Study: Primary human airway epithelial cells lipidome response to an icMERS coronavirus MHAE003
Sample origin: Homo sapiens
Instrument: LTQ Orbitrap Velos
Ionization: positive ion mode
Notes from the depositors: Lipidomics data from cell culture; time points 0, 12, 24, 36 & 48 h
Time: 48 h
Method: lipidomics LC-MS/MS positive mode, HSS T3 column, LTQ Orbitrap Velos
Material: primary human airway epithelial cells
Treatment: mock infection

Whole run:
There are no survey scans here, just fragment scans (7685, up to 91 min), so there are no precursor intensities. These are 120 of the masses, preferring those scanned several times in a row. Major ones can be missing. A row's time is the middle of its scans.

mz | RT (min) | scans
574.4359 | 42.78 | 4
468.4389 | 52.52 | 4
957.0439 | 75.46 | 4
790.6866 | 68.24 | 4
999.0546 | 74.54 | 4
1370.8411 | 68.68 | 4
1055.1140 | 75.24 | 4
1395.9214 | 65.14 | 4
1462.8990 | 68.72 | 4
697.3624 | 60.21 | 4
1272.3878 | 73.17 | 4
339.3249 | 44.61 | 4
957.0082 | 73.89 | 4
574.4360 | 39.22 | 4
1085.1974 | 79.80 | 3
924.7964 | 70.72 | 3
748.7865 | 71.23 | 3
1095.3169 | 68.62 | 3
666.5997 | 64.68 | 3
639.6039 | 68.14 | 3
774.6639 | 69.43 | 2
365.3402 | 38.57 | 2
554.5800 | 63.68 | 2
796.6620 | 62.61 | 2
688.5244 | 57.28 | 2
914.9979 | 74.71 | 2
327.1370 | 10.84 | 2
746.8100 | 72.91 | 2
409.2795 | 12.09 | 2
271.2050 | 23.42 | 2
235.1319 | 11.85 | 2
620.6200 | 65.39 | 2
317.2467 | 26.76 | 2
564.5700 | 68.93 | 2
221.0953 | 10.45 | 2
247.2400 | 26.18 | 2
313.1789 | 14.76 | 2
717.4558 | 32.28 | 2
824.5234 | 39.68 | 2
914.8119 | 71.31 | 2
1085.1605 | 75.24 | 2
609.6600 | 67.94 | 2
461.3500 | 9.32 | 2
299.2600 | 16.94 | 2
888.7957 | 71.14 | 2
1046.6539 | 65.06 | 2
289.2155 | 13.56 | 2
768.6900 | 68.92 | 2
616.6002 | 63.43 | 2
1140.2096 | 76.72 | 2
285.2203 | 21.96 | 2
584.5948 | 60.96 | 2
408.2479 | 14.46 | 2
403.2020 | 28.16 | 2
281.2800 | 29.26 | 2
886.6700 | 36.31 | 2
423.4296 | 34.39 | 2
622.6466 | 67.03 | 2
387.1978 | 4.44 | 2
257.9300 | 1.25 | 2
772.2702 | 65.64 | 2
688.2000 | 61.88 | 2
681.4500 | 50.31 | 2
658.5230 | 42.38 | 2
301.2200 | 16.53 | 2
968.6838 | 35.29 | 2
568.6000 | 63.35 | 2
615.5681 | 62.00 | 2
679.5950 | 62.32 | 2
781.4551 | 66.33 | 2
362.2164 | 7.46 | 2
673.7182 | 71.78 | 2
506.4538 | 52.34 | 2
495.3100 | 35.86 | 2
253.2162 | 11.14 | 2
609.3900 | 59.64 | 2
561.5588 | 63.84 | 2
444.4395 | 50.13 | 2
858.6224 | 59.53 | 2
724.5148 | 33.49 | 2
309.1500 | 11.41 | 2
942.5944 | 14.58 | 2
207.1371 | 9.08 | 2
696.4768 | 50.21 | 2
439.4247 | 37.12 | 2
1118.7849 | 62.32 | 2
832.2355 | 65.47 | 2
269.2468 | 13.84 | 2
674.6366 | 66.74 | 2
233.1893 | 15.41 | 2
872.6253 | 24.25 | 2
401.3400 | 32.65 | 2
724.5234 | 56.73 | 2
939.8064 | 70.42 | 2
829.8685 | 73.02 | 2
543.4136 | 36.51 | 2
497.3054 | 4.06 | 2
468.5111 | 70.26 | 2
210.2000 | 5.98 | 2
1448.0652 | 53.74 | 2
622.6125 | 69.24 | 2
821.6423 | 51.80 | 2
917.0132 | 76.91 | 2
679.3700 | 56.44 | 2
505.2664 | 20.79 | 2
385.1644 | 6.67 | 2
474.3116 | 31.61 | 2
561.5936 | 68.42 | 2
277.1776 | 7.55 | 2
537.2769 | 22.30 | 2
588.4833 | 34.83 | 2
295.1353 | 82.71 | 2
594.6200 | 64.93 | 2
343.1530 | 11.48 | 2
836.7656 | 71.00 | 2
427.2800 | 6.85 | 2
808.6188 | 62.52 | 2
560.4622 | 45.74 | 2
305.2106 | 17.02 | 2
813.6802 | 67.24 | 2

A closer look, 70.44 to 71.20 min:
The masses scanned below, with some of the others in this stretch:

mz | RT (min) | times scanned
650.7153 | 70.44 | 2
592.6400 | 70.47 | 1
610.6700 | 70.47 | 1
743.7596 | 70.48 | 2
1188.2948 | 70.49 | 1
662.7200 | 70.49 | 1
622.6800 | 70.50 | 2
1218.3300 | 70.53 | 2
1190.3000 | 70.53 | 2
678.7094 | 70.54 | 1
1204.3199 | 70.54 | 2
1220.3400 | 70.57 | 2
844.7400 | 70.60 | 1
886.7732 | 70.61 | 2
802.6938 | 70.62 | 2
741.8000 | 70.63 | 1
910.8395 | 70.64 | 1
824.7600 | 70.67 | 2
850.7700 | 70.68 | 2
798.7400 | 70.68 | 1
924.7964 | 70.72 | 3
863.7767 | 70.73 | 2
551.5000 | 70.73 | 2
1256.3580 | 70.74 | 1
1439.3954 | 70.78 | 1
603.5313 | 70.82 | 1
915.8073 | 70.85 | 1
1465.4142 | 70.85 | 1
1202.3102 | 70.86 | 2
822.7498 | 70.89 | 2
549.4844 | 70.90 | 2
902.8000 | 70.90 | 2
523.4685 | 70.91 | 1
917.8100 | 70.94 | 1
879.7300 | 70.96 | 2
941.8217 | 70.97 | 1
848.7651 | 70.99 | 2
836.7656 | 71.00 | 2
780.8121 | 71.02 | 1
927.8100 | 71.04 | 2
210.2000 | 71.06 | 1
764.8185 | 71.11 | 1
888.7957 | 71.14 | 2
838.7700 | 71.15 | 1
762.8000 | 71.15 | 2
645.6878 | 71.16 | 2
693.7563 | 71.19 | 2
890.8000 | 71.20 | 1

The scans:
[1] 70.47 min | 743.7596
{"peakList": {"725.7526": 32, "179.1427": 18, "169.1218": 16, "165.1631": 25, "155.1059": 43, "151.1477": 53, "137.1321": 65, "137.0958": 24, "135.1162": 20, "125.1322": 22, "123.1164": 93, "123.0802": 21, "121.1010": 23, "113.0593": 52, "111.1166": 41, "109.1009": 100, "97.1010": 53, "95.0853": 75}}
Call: Formula C51H98O2 ([M+H]+), rings plus double bonds: 3. No structure assigned.
Peaks:
95.0853: C7H11+
97.1010: C7H13+
109.1009: C8H13+
111.1166: C8H15+
113.0593: C6H9O2+
121.1010: C9H13+
123.0802: C8H11O+
123.1164: C9H15+
125.1322: C9H17+
135.1162: C10H15+
137.0958: C9H13O+
137.1321: C10H17+
151.1477: C11H19+
155.1059: C9H15O2+
165.1631: C12H21+
169.1218: C10H17O2+
179.1427: C12H19O+
725.7526: C51H97O+ (loss of H2O)

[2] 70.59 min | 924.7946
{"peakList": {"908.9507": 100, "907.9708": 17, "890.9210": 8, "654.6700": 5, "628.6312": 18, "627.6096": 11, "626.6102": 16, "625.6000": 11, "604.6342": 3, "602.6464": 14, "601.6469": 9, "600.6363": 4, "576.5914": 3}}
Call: Best ion formula, uncertain: C59H106NO6+. Some main peaks are unassigned, so the spectrum may be mixed.

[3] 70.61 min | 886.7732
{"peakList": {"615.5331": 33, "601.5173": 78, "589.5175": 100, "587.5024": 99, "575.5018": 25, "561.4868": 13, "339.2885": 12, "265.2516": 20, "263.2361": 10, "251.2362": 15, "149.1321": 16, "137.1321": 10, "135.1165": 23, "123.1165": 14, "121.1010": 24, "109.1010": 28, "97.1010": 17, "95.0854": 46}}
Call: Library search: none. No formula scored well. By mass alone: 149.1321 C11H17+, 137.1321 C10H17+, 135.1165 C10H15+, 123.1165 C9H15+, 121.1010 C9H13+, 109.1010 C8H13+, 97.1010 C7H13+, 95.0854 C7H11+.

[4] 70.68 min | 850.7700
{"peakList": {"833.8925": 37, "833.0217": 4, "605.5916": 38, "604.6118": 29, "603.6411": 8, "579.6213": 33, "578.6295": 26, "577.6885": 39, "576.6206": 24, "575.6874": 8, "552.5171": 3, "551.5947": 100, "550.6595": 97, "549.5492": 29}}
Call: Best ion formula, uncertain: C53H102NO6+. The selected precursor is its M+2 isotope peak.

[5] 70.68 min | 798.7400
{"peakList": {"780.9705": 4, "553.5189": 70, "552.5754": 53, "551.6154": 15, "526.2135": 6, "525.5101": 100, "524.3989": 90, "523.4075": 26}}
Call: Best ion formula, uncertain: C49H98NO6+. The selected precursor is its M+2 isotope peak.

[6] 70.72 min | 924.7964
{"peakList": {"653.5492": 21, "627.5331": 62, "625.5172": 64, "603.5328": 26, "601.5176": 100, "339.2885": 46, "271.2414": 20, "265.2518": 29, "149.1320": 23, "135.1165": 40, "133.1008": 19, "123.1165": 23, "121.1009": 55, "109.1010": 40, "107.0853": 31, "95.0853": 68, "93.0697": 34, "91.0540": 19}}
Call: Level 3: TG 56:6 | C59H102O6 | [M+NH4]+.
Peaks:
91.0540: C7H7+
93.0697: C7H9+
95.0853: C7H11+
107.0853: C8H11+
109.1010: C8H13+
121.1009: C9H13+
123.1165: C9H15+
133.1008: C10H13+
135.1165: C10H15+
149.1320: C11H17+
265.2518: C18H33O+
271.2414: C20H31+
339.2885: C21H39O3+
601.5176: C39H69O4+
603.5328: C39H71O4+
625.5172: C41H69O4+
627.5331: C41H71O4+
653.5492: C43H73O4+

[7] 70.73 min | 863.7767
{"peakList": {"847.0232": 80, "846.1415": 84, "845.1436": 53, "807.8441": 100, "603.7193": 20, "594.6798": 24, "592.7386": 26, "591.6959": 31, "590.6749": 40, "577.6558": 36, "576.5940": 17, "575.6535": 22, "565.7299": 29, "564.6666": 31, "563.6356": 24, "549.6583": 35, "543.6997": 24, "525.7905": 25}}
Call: Best ion formula, uncertain: C53H103N2O6+. This ion alone may not settle the call.

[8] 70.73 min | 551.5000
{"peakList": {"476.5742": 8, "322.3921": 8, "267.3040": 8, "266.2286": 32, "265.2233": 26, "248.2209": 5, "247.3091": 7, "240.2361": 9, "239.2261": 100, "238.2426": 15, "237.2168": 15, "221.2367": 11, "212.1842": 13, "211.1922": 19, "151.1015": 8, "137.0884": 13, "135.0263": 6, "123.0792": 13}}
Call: The ion is C35H67O4+. A better scan would help confirm this.

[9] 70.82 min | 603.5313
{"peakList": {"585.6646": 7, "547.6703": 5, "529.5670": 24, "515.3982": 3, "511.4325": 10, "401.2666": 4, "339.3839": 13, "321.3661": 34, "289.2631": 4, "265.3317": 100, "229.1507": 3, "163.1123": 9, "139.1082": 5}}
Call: Best ion formula, uncertain: C39H71O4+. A better scan would help confirm this.

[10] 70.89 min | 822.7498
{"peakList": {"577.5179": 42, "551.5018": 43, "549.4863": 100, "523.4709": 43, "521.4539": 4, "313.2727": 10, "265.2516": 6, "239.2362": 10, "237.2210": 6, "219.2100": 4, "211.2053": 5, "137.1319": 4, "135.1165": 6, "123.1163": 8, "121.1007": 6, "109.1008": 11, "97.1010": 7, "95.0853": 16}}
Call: [M+NH4]+ of TG 48:1, C51H96O6 (rule-based lipid annotation).
Peaks:
95.0853: C7H11+
97.1010: C7H13+
109.1008: C8H13+
121.1007: C9H13+
123.1163: C9H15+
135.1165: C10H15+
211.2053: C14H27O+
219.2100: C16H27+
237.2210: C16H29O+
239.2362: C16H31O+
265.2516: C18H33O+
313.2727: C19H37O3+
521.4539: C33H61O4+
523.4709: C33H63O4+
549.4863: C35H65O4+
551.5018: C35H67O4+
577.5179: C37H69O4+

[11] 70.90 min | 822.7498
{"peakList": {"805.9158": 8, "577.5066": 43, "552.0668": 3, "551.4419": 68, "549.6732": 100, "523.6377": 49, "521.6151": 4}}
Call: Best ion formula, uncertain: C51H100NO6+.

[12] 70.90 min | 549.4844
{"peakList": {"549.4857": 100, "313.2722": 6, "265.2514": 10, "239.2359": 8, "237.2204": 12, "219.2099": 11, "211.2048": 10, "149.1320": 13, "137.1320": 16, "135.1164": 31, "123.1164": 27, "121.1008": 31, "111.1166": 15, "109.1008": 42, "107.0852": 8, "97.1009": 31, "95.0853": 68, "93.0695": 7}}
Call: C35H65O4+; most likely C35H66O5 as [M+H-H2O]+. No structure assigned. Likely class: Glycerolipids.
Peaks:
93.0695: C7H9+
95.0853: C7H11+
97.1009: C7H13+
107.0852: C8H11+
109.1008: C8H13+
111.1166: C8H15+
121.1008: C9H13+
123.1164: C9H15+
135.1164: C10H15+
137.1320: C10H17+
149.1320: C11H17+
211.2048: C14H27O+
219.2099: C16H27+
237.2204: C16H29O+
239.2359: C16H31O+
265.2514: C18H33O+
313.2722: C19H37O3+
549.4857: C35H65O4+ precursor

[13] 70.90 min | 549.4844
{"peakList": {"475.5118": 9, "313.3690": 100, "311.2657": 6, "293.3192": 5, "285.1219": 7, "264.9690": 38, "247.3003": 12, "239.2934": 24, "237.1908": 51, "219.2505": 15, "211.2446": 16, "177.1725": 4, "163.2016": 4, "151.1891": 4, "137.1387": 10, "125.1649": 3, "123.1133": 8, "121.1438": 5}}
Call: The ion is C35H65O4+. A better scan would help confirm this.

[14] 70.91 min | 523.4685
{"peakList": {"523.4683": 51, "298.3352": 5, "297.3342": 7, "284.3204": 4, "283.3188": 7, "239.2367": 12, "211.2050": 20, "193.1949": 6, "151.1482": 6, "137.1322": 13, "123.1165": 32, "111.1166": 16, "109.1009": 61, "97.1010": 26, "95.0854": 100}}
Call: Best ion formula, uncertain: C33H63O4+.
Peaks:
95.0854: C7H11+
97.1010: C7H13+
109.1009: C8H13+
111.1166: C8H15+
123.1165: C9H15+
137.1322: C10H17+
151.1482: C11H19+
193.1949: C14H25+
211.2050: C14H27O+
239.2367: C16H31O+
523.4683: C33H63O4+ precursor

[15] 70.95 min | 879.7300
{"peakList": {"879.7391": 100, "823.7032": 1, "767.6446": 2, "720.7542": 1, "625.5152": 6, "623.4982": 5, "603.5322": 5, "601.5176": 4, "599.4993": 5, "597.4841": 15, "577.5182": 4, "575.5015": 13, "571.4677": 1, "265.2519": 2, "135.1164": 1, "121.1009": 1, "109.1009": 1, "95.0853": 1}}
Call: C55H100NaO6+; most likely C55H100O6 as [M+Na]+. No structure assigned. Likely class: Glycerolipids.
Peaks:
95.0853: C7H11+
109.1009: C8H13+
121.1009: C9H13+
135.1164: C10H15+
265.2519: C18H33O+
623.4982: C39H68NaO4+
879.7391: C55H100NaO6+ precursor

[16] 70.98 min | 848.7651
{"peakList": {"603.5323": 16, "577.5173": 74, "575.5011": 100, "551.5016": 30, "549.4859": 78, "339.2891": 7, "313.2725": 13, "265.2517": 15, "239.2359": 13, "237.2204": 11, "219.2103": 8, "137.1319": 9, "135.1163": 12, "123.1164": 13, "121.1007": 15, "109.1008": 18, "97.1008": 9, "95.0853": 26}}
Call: Level 3: TG 50:2 | C53H98O6 | [M+NH4]+.
Peaks:
95.0853: C7H11+
97.1008: C7H13+
109.1008: C8H13+
121.1007: C9H13+
123.1164: C9H15+
135.1163: C10H15+
137.1319: C10H17+
219.2103: C16H27+
237.2204: C16H29O+
239.2359: C16H31O+
265.2517: C18H33O+
313.2725: C19H37O3+
339.2891: C21H39O3+
549.4859: C35H65O4+
551.5016: C35H67O4+
575.5011: C37H67O4+
577.5173: C37H69O4+
603.5323: C39H71O4+

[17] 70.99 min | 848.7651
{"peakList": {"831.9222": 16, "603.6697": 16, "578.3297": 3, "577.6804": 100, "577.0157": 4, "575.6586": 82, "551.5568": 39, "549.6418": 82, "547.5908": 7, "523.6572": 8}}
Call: Best ion formula, uncertain: C53H102NO6+.

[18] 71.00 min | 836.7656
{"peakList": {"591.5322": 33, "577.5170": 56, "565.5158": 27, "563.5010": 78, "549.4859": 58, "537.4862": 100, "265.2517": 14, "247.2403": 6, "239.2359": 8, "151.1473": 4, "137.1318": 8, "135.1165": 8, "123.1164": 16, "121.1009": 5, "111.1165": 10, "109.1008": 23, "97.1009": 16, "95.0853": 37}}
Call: triacylglycerol; TG 49:1; C52H98O6; [M+NH4]+.
Peaks:
95.0853: C7H11+
97.1009: C7H13+
109.1008: C8H13+
111.1165: C8H15+
121.1009: C9H13+
123.1164: C9H15+
135.1165: C10H15+
137.1318: C10H17+
239.2359: C16H31O+
247.2403: C18H31+
265.2517: C18H33O+
537.4862: C34H65O4+
549.4859: C35H65O4+
563.5010: C36H67O4+
565.5158: C36H69O4+
577.5170: C37H69O4+
591.5322: C38H71O4+

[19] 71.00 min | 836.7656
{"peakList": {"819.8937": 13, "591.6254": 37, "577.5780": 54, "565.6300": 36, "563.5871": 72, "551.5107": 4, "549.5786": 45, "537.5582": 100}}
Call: Best ion formula, uncertain: C52H102NO6+.
Peaks:
537.5582: C36H73O2+
565.6300: C39H81O+

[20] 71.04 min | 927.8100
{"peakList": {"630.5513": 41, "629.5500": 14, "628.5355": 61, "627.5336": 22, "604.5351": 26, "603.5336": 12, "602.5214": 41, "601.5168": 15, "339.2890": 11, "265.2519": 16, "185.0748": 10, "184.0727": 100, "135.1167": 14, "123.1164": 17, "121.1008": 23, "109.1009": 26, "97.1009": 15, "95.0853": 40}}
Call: Level 4: C58H103NO6 | [M+NH4]+.
Peaks:
95.0853: C7H11+
97.1009: C7H13+
109.1009: C8H13+
121.1008: C9H13+
123.1164: C9H15+
135.1167: C10H15+
265.2519: C18H33O+
339.2890: C21H39O3+
603.5336: C39H71O4+
627.5336: C41H71O4+
629.5500: C41H73O4+

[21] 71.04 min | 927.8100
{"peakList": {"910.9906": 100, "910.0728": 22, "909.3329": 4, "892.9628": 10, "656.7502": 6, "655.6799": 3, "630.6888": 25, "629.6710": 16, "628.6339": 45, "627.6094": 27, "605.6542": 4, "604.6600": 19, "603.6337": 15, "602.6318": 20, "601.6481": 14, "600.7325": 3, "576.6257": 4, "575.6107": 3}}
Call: Best ion formula, uncertain: C59H108NO6+. The selected precursor is its M+1 isotope peak.

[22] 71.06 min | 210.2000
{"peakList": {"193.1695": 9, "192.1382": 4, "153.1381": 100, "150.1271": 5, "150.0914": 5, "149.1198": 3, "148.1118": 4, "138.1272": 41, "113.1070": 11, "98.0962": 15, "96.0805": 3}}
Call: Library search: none. No formula scored well.

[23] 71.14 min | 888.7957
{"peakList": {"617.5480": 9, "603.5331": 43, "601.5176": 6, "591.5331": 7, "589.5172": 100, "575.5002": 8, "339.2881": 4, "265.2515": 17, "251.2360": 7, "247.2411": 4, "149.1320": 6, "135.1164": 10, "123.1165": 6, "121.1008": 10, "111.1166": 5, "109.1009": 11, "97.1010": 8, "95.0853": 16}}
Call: Level 3: TG 53:3 | C56H102O6 | [M+NH4]+.
Peaks:
95.0853: C7H11+
97.1010: C7H13+
109.1009: C8H13+
111.1166: C8H15+
121.1008: C9H13+
123.1165: C9H15+
135.1164: C10H15+
149.1320: C11H17+
247.2411: C18H31+
251.2360: C17H31O+
265.2515: C18H33O+
339.2881: C21H39O3+
575.5002: C37H67O4+
589.5172: C38H69O4+
591.5331: C38H71O4+
601.5176: C39H69O4+
603.5331: C39H71O4+
617.5480: C40H73O4+

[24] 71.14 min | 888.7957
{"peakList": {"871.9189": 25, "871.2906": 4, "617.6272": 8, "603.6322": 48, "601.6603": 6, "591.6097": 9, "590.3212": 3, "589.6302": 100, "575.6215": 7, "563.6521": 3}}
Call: Best ion formula, uncertain: C56H106NO6+.
Peaks:
589.6302: C41H81O+
591.6097: C40H79O2+
601.6603: C43H85+

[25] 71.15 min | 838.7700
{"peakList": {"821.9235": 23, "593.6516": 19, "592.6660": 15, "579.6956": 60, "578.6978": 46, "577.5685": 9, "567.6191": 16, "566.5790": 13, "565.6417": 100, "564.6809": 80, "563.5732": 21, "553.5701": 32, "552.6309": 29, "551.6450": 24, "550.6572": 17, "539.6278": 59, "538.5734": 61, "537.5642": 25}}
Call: Best ion formula, uncertain: C52H102NO6+. The selected precursor is its M+2 isotope peak.

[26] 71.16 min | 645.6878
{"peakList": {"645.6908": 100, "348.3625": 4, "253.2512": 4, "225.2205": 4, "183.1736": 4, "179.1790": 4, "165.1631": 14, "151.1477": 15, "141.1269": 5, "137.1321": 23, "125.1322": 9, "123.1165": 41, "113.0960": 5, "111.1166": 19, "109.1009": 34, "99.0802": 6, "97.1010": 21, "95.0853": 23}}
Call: Best ion formula, uncertain: C45H89O+.
Peaks:
95.0853: C7H11+
97.1010: C7H13+
99.0802: C6H11O+
109.1009: C8H13+
111.1166: C8H15+
113.0960: C7H13O+
123.1165: C9H15+
125.1322: C9H17+
137.1321: C10H17+
141.1269: C9H17O+
151.1477: C11H19+
165.1631: C12H21+
179.1790: C13H23+
183.1736: C12H23O+
225.2205: C15H29O+
253.2512: C17H33O+
645.6908: C45H89O+ precursor

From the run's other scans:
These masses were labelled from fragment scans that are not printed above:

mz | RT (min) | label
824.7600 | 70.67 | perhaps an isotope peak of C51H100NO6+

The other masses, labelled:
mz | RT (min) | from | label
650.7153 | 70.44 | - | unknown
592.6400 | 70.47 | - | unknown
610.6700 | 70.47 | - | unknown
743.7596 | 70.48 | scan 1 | probably C51H98O2 [M+H]+
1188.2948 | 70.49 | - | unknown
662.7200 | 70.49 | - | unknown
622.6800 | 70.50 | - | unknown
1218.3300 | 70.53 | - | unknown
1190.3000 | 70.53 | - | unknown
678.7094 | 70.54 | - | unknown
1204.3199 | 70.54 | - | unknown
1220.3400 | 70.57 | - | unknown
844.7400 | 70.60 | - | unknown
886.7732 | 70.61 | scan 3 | unknown
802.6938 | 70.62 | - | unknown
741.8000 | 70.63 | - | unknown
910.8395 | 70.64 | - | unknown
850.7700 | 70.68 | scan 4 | perhaps an isotope peak of C53H102NO6+
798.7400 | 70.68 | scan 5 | perhaps an isotope peak of C49H98NO6+
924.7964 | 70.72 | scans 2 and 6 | TG 56:6, C59H102O6 [M+NH4]+
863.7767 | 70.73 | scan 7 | tentatively C53H103N2O6+
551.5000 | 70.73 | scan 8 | probably C35H67O4+
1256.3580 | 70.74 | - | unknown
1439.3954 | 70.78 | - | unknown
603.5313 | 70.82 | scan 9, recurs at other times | tentatively C39H71O4+ (perhaps background, or a peak's tail)
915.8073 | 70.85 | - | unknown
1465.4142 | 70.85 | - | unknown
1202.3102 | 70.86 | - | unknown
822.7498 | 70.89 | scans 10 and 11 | TG 48:1, C51H96O6 [M+NH4]+
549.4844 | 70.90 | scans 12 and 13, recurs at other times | probably C35H66O5 [M+H-H2O]+ (perhaps background, or a peak's tail)
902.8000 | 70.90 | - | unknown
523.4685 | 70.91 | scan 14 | tentatively C33H63O4+
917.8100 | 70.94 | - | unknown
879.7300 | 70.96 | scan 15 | probably C55H100O6 [M+Na]+
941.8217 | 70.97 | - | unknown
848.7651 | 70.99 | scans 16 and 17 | TG 50:2, C53H98O6 [M+NH4]+
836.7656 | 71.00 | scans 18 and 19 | TG 49:1, C52H98O6 [M+NH4]+
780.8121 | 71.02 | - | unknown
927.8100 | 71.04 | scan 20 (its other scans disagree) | probably C58H103NO6 [M+NH4]+
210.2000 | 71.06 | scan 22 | unknown
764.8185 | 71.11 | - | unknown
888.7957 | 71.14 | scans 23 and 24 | TG 53:3, C56H102O6 [M+NH4]+
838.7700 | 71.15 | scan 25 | perhaps an isotope peak of C52H102NO6+
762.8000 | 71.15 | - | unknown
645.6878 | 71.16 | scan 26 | tentatively C45H89O+
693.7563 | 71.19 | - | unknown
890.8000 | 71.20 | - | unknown